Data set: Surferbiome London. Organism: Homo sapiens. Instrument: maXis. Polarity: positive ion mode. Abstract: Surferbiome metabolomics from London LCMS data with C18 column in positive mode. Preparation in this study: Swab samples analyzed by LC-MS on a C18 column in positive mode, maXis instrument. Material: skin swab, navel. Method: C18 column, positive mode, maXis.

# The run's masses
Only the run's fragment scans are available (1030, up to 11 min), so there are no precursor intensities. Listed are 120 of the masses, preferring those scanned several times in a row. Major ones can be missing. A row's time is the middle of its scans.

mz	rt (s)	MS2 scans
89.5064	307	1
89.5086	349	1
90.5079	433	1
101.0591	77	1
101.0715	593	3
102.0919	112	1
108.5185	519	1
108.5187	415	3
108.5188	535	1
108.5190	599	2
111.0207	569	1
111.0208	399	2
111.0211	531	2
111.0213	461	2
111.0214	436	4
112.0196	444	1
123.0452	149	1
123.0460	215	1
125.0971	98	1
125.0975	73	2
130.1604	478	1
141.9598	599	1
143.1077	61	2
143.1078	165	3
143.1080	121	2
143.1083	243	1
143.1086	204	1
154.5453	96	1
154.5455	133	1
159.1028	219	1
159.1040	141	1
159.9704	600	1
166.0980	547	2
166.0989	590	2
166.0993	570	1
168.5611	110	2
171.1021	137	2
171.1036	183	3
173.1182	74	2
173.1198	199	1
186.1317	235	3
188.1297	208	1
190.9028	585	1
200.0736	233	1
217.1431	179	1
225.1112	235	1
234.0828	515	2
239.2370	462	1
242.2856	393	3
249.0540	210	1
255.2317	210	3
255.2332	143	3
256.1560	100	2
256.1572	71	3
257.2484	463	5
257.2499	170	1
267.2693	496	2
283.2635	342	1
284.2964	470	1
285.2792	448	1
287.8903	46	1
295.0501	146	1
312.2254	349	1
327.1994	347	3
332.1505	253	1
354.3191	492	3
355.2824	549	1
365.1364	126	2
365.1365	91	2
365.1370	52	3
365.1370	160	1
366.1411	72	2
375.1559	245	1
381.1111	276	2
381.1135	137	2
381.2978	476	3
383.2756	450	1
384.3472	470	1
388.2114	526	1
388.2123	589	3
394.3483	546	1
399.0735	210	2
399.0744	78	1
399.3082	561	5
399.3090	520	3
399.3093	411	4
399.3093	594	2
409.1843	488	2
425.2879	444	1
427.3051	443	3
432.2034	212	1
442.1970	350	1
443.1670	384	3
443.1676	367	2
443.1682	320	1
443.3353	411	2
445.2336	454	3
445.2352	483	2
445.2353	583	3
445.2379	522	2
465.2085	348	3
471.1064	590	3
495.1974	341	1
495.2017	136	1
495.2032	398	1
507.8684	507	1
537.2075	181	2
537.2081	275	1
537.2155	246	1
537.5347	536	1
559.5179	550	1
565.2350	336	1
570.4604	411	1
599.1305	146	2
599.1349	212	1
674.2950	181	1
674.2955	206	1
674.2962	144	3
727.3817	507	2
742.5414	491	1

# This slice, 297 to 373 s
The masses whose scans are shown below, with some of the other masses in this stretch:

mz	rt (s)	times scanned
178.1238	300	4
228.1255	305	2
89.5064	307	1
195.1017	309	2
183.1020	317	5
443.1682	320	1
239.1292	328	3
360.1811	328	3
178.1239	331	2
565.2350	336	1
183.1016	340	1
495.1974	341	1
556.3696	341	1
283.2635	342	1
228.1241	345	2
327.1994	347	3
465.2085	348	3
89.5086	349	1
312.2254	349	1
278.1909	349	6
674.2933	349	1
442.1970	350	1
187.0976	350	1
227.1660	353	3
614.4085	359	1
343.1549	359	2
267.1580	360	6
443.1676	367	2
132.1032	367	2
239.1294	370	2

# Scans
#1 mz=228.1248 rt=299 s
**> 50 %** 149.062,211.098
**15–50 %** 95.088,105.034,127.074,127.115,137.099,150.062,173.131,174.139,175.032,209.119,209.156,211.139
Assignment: Best ion formula, uncertain: C11H18NO4+. A better scan would help confirm this. Much of the strong signal is not assigned to this ion.

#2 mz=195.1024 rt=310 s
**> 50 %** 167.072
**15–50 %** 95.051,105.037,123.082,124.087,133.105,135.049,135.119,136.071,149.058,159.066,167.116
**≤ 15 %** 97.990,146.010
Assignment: C11H15O3+; most likely C11H14O3 as [M+H]+. No structure assigned.

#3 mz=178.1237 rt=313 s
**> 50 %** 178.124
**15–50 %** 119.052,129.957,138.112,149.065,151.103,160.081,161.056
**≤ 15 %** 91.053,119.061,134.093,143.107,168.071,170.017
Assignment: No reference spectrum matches. Formula: undetermined. Fragments with one fitting formula: 91.053 C7H7+. Often a marker: 91.053 (benzyl or tropylium); isomers are possible.

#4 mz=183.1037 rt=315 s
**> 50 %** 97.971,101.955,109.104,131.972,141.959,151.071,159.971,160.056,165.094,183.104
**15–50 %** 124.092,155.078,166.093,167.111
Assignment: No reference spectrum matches. Formula: undetermined. Neutral losses: C2H2O3 to 109.104.

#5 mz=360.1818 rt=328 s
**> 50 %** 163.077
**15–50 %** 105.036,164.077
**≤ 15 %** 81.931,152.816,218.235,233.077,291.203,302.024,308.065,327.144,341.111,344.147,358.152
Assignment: The ion is C20H26NO5+. A better scan would help confirm this. Much of the strong signal is not assigned to this ion.

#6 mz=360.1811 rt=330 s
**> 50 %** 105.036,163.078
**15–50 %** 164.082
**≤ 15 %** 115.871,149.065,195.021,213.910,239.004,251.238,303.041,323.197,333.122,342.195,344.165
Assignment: The ion is C20H26NO5+. A better scan would help confirm this. Much of the strong signal is not assigned to this ion.

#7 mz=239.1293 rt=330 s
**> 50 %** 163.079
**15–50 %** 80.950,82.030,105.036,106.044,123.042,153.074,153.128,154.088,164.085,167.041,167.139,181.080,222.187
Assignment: Best ion formula, uncertain: C13H19O4+. A better scan would help confirm this. Much of the strong signal is not assigned to this ion.

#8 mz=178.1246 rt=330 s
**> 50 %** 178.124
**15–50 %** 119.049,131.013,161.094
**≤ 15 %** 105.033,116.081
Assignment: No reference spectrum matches. Formula: undetermined. Neutral losses: C3H9N to 119.049.

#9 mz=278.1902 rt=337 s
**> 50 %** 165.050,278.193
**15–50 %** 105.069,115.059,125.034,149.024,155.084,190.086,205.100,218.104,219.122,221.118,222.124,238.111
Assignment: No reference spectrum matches. Formula: undetermined. Fragments with one fitting formula: 155.084 C12H11+, 105.069 C8H9+.

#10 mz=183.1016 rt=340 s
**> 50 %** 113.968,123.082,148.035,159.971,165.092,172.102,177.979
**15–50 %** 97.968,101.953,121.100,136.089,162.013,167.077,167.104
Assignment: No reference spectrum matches. Formula: undetermined. Fragments with one fitting formula: 121.100 C9H13+.

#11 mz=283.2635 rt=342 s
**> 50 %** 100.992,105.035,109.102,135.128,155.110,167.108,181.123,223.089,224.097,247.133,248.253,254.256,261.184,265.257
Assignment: Best ion formula, uncertain: C18H35O2+. May be an in-source fragment. Much of the strong signal is not assigned to this ion.

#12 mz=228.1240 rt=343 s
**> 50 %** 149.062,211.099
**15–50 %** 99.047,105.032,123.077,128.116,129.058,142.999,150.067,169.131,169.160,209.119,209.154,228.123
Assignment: Best ion formula, uncertain: C11H18NO4+. The call may need more than this one scan. Much of the strong signal is not assigned to this ion.

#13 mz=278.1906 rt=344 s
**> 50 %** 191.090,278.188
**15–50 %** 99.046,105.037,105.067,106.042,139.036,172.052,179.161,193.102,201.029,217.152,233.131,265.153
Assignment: Best ion formula, uncertain: C20H24N+. Much of the strong signal is not assigned to this ion.

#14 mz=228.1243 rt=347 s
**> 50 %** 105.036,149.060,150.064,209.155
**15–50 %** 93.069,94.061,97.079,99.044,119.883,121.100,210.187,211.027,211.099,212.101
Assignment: Best ion formula, uncertain: C11H18NO4+. The call may need more than this one scan. Much of the strong signal is not assigned to this ion.

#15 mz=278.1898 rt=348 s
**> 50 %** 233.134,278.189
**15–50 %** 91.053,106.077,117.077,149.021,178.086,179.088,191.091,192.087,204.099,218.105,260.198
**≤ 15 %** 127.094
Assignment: Best ion formula, uncertain: C20H24N+. A better scan would help confirm this.

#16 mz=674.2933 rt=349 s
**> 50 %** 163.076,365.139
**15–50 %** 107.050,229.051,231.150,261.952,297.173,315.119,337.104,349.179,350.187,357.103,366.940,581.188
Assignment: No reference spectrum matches. Formula: undetermined. Neutral losses: C12H20O10 to 350.187. Fragments with one fitting formula: 107.050 C7H7O+.

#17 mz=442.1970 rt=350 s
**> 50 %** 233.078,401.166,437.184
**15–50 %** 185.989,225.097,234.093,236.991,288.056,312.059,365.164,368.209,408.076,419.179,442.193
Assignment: Best ion formula, uncertain: C23H28N3O6+. Much of the strong signal is not assigned to this ion.

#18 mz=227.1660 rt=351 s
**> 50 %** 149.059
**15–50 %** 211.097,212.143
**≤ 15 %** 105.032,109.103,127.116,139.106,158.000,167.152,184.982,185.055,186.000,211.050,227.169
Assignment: Best ion formula, uncertain: C13H23O3+. The call may need more than this one scan. Much of the strong signal is not assigned to this ion.

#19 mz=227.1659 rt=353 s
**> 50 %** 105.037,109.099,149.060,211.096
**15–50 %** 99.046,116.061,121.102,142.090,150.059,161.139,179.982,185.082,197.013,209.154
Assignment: Best ion formula, uncertain: C13H23O3+. The call may need more than this one scan. Much of the strong signal is not assigned to this ion.

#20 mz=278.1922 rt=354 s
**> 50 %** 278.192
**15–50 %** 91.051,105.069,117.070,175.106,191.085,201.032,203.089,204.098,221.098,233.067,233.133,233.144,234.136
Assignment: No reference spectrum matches. Formula: undetermined. Neutral losses: C2H7N to 233.133.

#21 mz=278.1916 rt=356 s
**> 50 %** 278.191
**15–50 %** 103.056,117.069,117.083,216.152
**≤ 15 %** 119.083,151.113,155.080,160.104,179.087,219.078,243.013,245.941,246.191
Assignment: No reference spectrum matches. Formula: undetermined. Fragments with one fitting formula: 117.069 C9H9+.

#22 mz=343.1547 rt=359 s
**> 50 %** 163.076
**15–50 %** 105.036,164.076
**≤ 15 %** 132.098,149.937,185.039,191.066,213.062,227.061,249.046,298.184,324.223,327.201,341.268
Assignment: [M+H]+ of C20H22O5; probably Di(propylene glycol) dibenzoate, CC(COCC(C)OC(=O)c1ccccc1)OC(=O)c1ccccc1 or a near isomer.
Possible structures for C20H22O5 [M+H]+ (probability):
  Di(propylene glycol) dibenzoate, CC(COCC(C)OC(=O)c1ccccc1)OC(=O)c1ccccc1 43%
  2-(2-benzoyloxypropoxy)propyl benzoate, CC(COC(=O)c1ccccc1)OCC(C)OC(=O)c1ccccc1 8%
  3-(3-benzoyloxypropoxy)propyl benzoate, O=C(OCCCOCCCOC(=O)c1ccccc1)c1ccccc1 7%
  other 42%
Fragment ions:
  m/z 163.076 C10H11O2+

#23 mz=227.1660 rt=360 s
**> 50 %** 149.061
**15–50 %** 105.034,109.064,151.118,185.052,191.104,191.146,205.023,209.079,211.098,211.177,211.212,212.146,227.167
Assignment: Best ion formula, uncertain: C13H23O3+. The call may need more than this one scan. Much of the strong signal is not assigned to this ion.

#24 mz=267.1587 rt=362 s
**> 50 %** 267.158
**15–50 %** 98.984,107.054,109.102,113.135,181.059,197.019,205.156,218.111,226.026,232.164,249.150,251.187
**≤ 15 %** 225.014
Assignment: Best ion formula, uncertain: C15H23O4+. The call may need more than this one scan. Much of the strong signal is not assigned to this ion.

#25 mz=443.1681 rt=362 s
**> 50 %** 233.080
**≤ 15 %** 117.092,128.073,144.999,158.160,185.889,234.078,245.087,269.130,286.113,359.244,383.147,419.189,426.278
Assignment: Best ion formula, uncertain: C22H28NaO8+.
Fragment ions:
  m/z 233.080 C13H13O4+
  m/z 117.092 C6H13O2+

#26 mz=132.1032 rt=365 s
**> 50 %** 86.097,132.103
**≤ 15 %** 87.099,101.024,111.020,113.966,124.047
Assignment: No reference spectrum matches. Formula: undetermined. Neutral losses: CH2O2 to 86.097. Fragments with one fitting formula: 86.097 C5H12N+. Often a marker: 86.097 (leucine or isoleucine immonium); isomers are possible.

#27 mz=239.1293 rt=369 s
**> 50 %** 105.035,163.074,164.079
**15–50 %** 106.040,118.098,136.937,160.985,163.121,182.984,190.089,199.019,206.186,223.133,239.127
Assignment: Best ion formula, uncertain: C13H19O4+. A better scan would help confirm this. Much of the strong signal is not assigned to this ion.

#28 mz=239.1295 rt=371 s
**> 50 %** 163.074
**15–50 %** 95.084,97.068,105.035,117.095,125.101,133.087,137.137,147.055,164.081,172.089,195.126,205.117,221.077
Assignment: Best ion formula, uncertain: C13H19O4+. A better scan would help confirm this. Much of the strong signal is not assigned to this ion.

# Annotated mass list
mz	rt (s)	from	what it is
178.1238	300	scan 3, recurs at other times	not assigned (perhaps background, or a peak's tail)
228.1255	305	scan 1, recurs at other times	tentatively C11H18NO4+ (the spectrum may be mixed) (perhaps background, or a peak's tail)
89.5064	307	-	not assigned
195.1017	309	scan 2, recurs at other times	probably C11H14O3 [M+H]+ (perhaps background, or a peak's tail)
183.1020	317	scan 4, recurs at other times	not assigned (perhaps background, or a peak's tail)
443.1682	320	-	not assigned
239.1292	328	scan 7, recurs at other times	tentatively C13H19O4+ (the spectrum may be mixed) (perhaps background, or a peak's tail)
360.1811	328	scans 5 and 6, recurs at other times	probably C20H26NO5+ (the spectrum may be mixed) (perhaps background, or a peak's tail)
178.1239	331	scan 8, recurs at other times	not assigned (perhaps background, or a peak's tail)
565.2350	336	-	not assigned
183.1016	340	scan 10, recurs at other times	not assigned (perhaps background, or a peak's tail)
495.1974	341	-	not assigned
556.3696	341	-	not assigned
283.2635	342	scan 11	tentatively C18H35O2+ (the spectrum may be mixed)
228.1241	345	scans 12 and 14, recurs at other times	tentatively C11H18NO4+ (the spectrum may be mixed) (perhaps background, or a peak's tail)
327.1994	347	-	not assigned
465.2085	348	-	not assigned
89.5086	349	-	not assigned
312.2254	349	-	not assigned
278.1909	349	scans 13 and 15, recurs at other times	tentatively C20H24N+ (the spectrum may be mixed) (perhaps background, or a peak's tail)
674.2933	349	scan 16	not assigned
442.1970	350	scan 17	tentatively C23H28N3O6+ (the spectrum may be mixed)
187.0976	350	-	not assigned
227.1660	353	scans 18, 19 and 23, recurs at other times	tentatively C13H23O3+ (the spectrum may be mixed) (perhaps background, or a peak's tail)
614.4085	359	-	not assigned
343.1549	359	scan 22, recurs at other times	likely Di(propylene glycol) dibenzoate or an isomer, C20H22O5 [M+H]+, usually a lab contaminant (perhaps background, or a peak's tail)
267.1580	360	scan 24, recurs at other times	tentatively C15H23O4+ (the spectrum may be mixed) (perhaps background, or a peak's tail)
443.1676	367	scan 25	tentatively C22H28NaO8+
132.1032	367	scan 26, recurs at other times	not assigned (perhaps background, or a peak's tail)
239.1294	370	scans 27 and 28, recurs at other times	tentatively C13H19O4+ (the spectrum may be mixed) (perhaps background, or a peak's tail)